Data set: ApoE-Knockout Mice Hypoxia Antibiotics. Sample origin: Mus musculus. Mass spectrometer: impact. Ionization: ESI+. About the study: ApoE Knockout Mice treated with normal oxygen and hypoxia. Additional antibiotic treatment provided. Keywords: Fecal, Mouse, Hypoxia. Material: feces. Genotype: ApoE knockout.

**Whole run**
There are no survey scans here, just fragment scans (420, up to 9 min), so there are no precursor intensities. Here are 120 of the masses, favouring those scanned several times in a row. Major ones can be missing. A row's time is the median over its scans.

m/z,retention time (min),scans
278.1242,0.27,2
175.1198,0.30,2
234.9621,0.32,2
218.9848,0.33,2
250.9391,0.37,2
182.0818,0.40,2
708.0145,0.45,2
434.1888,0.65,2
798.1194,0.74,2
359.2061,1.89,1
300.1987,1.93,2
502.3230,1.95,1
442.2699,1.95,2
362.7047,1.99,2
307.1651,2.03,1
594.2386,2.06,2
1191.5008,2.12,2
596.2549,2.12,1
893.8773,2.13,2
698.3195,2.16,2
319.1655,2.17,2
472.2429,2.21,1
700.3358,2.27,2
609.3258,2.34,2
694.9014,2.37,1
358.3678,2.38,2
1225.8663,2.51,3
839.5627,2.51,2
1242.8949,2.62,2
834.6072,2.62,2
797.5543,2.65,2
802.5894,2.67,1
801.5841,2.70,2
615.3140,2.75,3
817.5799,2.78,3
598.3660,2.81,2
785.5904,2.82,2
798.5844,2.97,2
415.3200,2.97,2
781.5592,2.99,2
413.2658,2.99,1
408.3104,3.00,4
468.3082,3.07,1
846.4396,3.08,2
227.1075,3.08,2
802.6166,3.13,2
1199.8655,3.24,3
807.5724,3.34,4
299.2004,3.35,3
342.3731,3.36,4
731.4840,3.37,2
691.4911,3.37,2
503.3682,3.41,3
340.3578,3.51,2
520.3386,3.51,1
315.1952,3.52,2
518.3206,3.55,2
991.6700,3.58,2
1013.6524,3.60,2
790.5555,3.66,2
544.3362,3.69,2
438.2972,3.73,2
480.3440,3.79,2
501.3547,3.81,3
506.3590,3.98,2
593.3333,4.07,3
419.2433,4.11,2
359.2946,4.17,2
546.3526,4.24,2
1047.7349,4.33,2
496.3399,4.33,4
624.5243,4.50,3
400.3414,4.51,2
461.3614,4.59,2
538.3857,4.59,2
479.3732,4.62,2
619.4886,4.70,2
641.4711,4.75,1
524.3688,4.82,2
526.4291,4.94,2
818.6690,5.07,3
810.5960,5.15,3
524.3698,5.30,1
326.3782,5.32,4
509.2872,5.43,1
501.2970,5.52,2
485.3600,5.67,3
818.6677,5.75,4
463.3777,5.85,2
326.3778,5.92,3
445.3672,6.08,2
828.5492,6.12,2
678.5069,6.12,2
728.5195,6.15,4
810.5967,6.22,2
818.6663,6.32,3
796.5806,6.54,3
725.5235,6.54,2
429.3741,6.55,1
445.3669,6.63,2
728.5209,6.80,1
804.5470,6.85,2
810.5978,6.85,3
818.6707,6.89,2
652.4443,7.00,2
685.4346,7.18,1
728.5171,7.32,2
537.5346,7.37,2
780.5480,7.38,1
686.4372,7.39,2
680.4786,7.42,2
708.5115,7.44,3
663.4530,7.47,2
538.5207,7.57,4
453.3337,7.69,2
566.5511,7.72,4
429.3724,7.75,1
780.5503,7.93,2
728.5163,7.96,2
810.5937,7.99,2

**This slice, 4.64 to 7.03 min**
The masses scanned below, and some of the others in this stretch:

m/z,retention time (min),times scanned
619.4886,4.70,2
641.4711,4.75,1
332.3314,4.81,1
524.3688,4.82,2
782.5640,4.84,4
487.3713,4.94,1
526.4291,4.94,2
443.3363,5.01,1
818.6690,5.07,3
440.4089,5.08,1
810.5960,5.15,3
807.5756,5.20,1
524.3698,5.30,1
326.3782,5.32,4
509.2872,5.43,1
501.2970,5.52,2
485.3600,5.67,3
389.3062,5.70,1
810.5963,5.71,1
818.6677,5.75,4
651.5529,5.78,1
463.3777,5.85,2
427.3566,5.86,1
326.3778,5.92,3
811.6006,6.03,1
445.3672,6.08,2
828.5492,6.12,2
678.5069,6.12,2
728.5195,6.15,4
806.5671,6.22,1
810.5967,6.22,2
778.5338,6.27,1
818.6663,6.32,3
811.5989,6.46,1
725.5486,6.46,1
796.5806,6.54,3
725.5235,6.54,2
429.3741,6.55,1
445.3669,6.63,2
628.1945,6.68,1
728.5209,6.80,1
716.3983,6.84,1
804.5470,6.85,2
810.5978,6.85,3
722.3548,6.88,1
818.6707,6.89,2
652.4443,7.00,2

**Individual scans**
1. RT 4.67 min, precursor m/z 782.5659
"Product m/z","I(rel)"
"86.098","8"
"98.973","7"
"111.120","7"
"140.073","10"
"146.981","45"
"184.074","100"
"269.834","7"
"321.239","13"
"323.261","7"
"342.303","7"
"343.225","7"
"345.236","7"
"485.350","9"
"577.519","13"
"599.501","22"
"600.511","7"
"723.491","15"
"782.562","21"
C44H81NO8P+; most likely C44H80NO8P as [M+H]+. No structure assigned. Likely class: Glycerophospholipids.
Assigned peaks:
- 782.562 C44H81NO8P+ (precursor)
- 599.501 C39H67O4+
- 577.519 C37H69O4+
- 342.303 C20H40NO3+
- 184.074 C5H15NO4P+

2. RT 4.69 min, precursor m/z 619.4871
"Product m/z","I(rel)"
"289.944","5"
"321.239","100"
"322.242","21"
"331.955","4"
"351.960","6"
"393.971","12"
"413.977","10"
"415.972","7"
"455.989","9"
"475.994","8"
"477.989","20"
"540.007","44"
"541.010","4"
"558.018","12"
The ion is C36H68NaO6+. Much of the strong signal is not assigned to this ion.

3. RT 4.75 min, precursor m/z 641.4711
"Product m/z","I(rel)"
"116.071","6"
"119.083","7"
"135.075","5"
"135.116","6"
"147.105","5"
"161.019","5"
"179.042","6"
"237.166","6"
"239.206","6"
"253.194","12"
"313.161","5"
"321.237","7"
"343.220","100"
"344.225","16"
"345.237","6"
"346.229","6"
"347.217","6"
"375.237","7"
By mass alone: 116.071 C5H10NO2+. Candidate ion formulas, none certain: C35H65N2O8+ 0.16.

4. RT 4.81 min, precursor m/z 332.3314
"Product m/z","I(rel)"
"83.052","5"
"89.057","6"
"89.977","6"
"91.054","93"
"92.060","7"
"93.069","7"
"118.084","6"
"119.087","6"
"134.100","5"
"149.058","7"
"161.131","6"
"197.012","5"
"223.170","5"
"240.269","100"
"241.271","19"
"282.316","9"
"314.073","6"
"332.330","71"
Likely Benzyl-dimethyl-tetradecylammonium, CCCCCCCCCCCCCC[N+](C)(C)Cc1ccccc1 or a close isomer (C23H42N, [M]+). Likely class: Benzene and substituted derivatives. This scan alone may not settle the call.
Assigned peaks:
- 332.330 C23H42N+ (precursor)
- 282.316 C19H40N+
- 240.269 C16H34N+
- 119.087 C9H11+
- 91.054 C7H7+

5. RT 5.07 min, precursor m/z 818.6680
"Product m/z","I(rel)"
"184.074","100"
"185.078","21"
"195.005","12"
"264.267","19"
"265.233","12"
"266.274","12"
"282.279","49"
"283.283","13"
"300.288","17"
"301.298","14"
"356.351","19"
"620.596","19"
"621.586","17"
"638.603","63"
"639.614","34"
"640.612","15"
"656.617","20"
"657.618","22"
Precursor loses C6H10O5 to 656.617, C6H12O6 to 638.603.

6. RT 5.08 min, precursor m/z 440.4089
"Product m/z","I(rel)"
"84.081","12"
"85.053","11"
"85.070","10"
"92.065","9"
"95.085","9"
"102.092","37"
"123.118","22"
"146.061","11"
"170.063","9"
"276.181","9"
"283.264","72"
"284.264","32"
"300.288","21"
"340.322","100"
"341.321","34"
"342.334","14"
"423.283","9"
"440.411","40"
C27H54NO3+; most likely C27H53NO3 as [M+H]+. No structure assigned.
Assigned peaks:
- 440.411 C27H54NO3+ (precursor)
- 341.321 C25H41+
- 340.322 C21H42NO2+
- 283.264 C18H35O2+
- 123.118 C9H15+
- 102.092 C5H12NO+
- 95.085 C7H11+
- 84.081 C5H10N+
Possible structures for C27H53NO3 [M+H]+ (probability):
- CCCCCCCCCCCCCCCC(=O)OCCN1C(C)(C)CC(O)CC1(C)C (in silico) 0.21
- none of these 0.79

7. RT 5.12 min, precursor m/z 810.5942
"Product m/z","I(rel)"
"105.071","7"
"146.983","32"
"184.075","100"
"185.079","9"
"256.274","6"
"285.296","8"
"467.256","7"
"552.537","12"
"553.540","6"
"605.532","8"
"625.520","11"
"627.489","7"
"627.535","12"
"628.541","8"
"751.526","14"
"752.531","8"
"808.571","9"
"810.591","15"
Tentatively the lipid PC 38:4 (C46H84NO8P, [M+H]+).
Assigned peaks:
- 751.526 C43H76O8P+
- 628.541 C37H75NO4P+
- 627.535 C41H71O4+
- 552.537 C35H70NO3+
- 467.256 C25H40O6P+
- 105.071 C8H9+

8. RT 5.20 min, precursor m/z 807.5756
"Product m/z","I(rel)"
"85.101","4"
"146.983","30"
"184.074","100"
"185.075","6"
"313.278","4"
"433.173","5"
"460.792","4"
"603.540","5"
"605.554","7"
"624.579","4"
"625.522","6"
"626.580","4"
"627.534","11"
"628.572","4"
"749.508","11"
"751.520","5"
Ion formula probably C46H81NO8P+. What was isolated is the M+1 isotope of that ion.

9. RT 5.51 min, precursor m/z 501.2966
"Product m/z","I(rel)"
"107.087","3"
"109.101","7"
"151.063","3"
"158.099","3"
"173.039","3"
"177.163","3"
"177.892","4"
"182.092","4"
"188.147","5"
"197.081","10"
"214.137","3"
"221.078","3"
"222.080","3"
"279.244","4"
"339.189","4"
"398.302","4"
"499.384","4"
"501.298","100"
By mass alone: 109.101 C8H13+, 107.087 C8H11+.

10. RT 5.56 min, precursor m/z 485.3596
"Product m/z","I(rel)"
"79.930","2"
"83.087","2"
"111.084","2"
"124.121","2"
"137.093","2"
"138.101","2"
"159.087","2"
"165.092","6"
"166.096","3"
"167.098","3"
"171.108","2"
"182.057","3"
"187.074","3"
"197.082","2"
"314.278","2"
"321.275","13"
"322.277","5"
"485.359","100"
Ion formula probably C29H50NaO4+. This ion alone may not settle the call.
Assigned peaks:
- 485.359 C29H50NaO4+ (precursor)
- 321.275 C19H38NaO2+
- 197.082 C10H13O4+
- 187.074 C10H12NaO2+
- 182.057 C9H10O4+•
- 165.092 C10H13O2+
- 137.093 C7H14NaO+
- 83.087 C6H11+

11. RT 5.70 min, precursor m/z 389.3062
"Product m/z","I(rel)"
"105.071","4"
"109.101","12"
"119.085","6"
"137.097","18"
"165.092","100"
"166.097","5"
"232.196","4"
C25H41O3+; most likely C25H40O3 as [M+H]+. No structure assigned.
Assigned peaks:
- 165.092 C10H13O2+
- 137.097 C9H13O+
- 119.085 C9H11+
- 109.101 C8H13+
- 105.071 C8H9+
Possible structures for C25H40O3 [M+H]+ (probability):
- CC(=O)C(C)CCCC(C)CCCC1(C)CCc2c(C)c(O)c(C)c(C)c2O1 0.44
- CCCCCCCCCCC1(C)CCc2c(C)c(OC(C)=O)c(C)c(C)c2O1 0.04
- none of these 0.52

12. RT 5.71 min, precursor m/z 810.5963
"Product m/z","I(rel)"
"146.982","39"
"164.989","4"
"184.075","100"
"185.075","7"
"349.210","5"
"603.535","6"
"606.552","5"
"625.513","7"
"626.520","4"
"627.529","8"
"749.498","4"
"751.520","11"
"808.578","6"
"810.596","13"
C46H85NO8P+; most likely C46H84NO8P as [M+H]+. No structure assigned.
Assigned peaks:
- 810.596 C46H85NO8P+ (precursor)
- 603.535 C39H71O4+

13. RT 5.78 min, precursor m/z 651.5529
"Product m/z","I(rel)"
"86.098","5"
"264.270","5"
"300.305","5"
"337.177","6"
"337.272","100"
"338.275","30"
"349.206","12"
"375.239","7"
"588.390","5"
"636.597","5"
The ion is C38H76NaO6+. This scan alone may not settle the call.

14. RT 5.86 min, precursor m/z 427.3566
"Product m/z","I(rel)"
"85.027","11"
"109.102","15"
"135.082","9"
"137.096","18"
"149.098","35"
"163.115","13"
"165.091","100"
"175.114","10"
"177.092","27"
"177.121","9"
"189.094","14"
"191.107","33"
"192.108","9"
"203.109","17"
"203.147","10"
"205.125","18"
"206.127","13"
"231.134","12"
The ion is C29H47O2+. This scan alone may not settle the call.
Assigned peaks:
- 191.107 C12H15O2+
- 177.092 C11H13O2+
- 165.091 C10H13O2+
- 149.098 C10H13O+
- 137.096 C9H13O+
- 135.082 C9H11O+
- 109.102 C8H13+
Possible structures for C29H46O2 [M+H]+ (probability):
- CC(C)=CCCC(C)=CCCC(C)CCCC1(C)CCc2c(C)c(O)c(C)c(C)c2O1 0.12
- C=CC(C(C)CCC=C(C)CCCC(C)C)C1(C)CCc2c(C)c(O)c(C)c(C)c2O1 0.03
- none of these 0.85

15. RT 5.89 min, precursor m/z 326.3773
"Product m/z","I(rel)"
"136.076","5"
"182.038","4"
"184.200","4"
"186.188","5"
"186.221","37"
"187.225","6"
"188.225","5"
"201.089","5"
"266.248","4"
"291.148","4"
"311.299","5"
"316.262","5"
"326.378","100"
The ion is C22H48N+. This scan alone may not settle the call.

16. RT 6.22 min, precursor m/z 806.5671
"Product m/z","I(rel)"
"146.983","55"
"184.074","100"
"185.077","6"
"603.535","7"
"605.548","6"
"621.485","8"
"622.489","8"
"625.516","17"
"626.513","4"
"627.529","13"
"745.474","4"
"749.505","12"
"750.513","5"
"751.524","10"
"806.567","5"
C46H81NO8P+; most likely C46H80NO8P as [M+H]+. No structure assigned.
Assigned peaks:
- 806.567 C46H81NO8P+ (precursor)
- 751.524 C43H76O8P+
- 750.513 C42H73NO8P+
- 749.505 C42H72NO8P+•
- 605.548 C39H73O4+
- 603.535 C39H71O4+
- 184.074 C5H15NO4P+

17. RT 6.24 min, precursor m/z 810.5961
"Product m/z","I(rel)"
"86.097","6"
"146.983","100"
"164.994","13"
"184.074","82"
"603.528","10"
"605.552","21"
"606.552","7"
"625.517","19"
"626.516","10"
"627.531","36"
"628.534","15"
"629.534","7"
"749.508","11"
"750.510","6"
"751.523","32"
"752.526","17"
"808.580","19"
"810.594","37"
The ion is C46H85NO8P+. This scan alone may not settle the call.
Assigned peaks:
- 810.594 C46H85NO8P+ (precursor)
- 752.526 C42H75NO8P+
- 751.523 C43H76O8P+
- 605.552 C39H73O4+
- 184.074 C5H15NO4P+
- 164.994 C4H6O5P+
- 86.097 C5H12N+

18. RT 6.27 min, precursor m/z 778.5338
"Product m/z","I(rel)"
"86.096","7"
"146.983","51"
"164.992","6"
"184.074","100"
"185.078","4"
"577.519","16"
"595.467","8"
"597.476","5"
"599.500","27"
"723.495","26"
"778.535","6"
Ion formula probably C42H78NNaO8P+.
Assigned peaks:
- 778.535 C42H78NNaO8P+ (precursor)
- 164.992 C2H7NaO5P+
- 146.983 C2H5NaO4P+
- 86.096 C5H12N+

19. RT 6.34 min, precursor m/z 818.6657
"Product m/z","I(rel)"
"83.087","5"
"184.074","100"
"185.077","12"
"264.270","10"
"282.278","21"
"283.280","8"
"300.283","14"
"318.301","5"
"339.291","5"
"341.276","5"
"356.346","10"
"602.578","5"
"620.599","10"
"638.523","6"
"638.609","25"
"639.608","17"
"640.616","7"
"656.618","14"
Precursor loses C6H10O5 to 656.618, C6H12O6 to 638.609.

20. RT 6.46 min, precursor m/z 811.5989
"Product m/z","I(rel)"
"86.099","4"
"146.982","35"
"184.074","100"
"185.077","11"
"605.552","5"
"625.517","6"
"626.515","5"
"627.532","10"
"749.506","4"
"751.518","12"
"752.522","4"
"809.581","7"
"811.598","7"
Ion formula probably C45H84N2O8P+. This scan alone may not settle the call.
Assigned peaks:
- 811.598 C45H84N2O8P+ (precursor)
- 751.518 C42H74NO8P+•
- 184.074 C5H15NO4P+

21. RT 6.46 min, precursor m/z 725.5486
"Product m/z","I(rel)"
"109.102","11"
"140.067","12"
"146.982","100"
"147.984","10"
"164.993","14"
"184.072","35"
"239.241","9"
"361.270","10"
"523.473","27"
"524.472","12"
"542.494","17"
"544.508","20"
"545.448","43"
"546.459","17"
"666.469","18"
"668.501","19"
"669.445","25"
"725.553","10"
By mass alone: 109.102 C8H13+.

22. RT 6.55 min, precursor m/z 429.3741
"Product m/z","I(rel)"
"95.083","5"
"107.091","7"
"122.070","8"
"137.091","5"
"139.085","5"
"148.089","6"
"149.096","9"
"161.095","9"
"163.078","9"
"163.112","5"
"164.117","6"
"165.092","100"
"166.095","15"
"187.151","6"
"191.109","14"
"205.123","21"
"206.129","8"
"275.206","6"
Ion formula probably C29H49O2+.
Assigned peaks:
- 205.123 C13H17O2+
- 165.092 C10H13O2+
- 163.112 C11H15O+
- 161.095 C11H13O+
- 149.096 C10H13O+

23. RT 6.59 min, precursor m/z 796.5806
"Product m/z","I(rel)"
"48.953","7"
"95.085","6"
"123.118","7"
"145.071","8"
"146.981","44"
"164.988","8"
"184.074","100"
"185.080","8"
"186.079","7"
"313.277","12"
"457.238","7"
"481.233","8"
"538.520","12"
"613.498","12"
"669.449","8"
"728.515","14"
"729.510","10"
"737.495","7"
C45H83NO8P+; most likely C45H82NO8P as [M+H]+. No structure assigned. Likely class: Glycerophospholipids.
Assigned peaks:
- 728.515 C44H73O6P+•
- 669.449 C37H66O8P+
- 538.520 C34H68NO3+
- 457.238 C23H38O7P+
- 313.277 C22H35N+•
- 184.074 C5H15NO4P+
- 123.118 C9H15+
- 95.085 C7H11+

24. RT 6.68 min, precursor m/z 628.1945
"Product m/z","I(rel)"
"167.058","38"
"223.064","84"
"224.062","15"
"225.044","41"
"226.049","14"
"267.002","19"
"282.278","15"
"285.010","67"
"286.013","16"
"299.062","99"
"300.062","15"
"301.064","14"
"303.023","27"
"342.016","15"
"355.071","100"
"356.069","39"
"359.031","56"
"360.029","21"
Likely siloxane background ion.

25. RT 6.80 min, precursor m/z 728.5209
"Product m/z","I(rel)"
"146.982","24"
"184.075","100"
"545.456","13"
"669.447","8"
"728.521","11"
Ion formula probably C38H76NNaO8P+.
Assigned peaks:
- 728.521 C38H76NNaO8P+ (precursor)
- 669.447 C35H67NaO8P+
- 146.982 C2H5NaO4P+

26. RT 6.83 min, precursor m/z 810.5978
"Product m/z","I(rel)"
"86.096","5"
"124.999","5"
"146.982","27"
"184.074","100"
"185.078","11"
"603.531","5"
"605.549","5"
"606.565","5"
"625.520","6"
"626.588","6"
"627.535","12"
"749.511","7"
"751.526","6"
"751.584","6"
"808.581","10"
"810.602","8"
C46H85NO8P+; most likely C46H84NO8P as [M+H]+. No structure assigned. This scan alone may not settle the call.
Assigned peaks:
- 810.602 C46H85NO8P+ (precursor)
- 751.526 C43H76O8P+
- 627.535 C41H71O4+
- 626.588 C42H76NO2+
- 606.565 C42H72NO+
- 605.549 C39H73O4+
- 184.074 C5H15NO4P+
- 86.096 C5H12N+

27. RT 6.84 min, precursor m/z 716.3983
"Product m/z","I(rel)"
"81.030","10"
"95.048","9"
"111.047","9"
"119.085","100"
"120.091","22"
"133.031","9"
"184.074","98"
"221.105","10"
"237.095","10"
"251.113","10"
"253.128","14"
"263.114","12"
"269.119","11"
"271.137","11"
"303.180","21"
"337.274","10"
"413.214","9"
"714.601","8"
By mass alone: 119.085 C9H11+.

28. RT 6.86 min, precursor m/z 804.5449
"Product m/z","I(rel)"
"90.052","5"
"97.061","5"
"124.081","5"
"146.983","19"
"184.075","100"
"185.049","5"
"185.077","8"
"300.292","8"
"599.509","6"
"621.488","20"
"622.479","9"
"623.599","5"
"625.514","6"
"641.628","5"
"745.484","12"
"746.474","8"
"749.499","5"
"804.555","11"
Ion formula probably C44H80NNaO8P+. This scan alone may not settle the call.
Assigned peaks:
- 804.555 C44H80NNaO8P+ (precursor)
- 746.474 C40H70NNaO8P+
- 745.484 C41H71NaO8P+
- 623.599 C40H79O4+
- 300.292 C18H38NO2+
- 146.983 C2H5NaO4P+

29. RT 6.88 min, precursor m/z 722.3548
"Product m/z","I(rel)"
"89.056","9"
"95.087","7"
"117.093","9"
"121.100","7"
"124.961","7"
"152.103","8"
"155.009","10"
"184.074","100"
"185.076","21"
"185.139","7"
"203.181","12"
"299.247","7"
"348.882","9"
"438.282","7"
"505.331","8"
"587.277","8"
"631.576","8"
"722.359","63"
By mass alone: 95.087 C7H11+.

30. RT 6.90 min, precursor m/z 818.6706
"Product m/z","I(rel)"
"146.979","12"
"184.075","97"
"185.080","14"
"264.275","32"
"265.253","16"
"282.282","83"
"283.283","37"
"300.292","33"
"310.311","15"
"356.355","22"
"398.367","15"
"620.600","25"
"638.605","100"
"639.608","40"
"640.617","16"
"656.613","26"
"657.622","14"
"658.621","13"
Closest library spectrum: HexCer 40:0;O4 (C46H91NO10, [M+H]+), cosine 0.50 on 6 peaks; too weak to name it. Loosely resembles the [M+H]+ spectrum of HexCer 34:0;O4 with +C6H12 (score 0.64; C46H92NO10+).

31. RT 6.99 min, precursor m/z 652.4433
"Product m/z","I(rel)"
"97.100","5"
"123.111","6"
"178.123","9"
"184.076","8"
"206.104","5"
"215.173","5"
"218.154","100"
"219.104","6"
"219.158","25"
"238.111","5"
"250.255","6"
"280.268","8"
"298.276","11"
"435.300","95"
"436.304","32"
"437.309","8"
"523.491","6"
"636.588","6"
Candidate ion formulas, none certain: C36H62NO9+ 0.25; C33H66NO9S+ 0.17.

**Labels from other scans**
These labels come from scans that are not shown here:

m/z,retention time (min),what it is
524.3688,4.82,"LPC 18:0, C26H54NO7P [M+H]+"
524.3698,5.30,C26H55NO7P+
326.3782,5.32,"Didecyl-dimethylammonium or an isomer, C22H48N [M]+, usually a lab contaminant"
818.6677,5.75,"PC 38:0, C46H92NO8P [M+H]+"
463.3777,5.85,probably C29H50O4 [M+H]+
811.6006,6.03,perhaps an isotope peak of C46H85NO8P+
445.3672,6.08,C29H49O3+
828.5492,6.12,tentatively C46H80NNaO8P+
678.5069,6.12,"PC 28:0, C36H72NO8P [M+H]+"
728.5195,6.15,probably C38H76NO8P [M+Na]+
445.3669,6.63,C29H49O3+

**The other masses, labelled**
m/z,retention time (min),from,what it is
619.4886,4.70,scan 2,probably C36H68NaO6+ (the spectrum may be mixed)
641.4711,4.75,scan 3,not assigned
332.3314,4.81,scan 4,"likely Benzyl-dimethyl-tetradecylammonium or an isomer, C23H42N [M]+, usually a lab contaminant"
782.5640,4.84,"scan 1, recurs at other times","probably C44H80NO8P [M+H]+ (perhaps background, or a peak's tail)"
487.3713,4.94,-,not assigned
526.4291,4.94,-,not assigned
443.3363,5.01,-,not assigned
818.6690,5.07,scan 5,not assigned
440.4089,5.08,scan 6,probably C27H53NO3 [M+H]+
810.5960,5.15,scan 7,"tentatively PC 38:4, C46H84NO8P [M+H]+"
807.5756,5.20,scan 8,perhaps an isotope peak of C46H81NO8P+
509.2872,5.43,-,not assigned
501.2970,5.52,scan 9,not assigned
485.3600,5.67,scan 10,tentatively C29H50NaO4+
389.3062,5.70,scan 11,probably C25H40O3 [M+H]+
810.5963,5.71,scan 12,probably C46H84NO8P [M+H]+
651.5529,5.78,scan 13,probably C38H76NaO6+
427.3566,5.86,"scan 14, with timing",probably [M+H-2H2O]+ of the molecule that gives 463.3777 (C29H50O4)
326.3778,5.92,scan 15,probably C22H48N+
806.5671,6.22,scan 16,probably C46H80NO8P [M+H]+
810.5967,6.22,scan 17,probably C46H85NO8P+
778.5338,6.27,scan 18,tentatively C42H78NNaO8P+
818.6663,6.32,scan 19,not assigned
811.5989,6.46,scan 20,tentatively C45H84N2O8P+
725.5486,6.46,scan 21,not assigned
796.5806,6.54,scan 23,probably C45H82NO8P [M+H]+
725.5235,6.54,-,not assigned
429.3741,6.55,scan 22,tentatively C29H49O2+
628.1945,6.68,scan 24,probably a siloxane background ion
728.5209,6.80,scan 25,tentatively C38H76NNaO8P+
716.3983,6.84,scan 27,not assigned
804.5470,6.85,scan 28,tentatively C44H80NNaO8P+
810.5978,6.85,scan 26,probably C46H84NO8P [M+H]+
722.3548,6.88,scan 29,not assigned
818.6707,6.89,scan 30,not assigned
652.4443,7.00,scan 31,not assigned

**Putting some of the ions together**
- At 5.85 min, 2 masses probably come from one molecule, C29H50O4: 463.3777 [M+H]+ and 427.3566 [M+H-2H2O]+.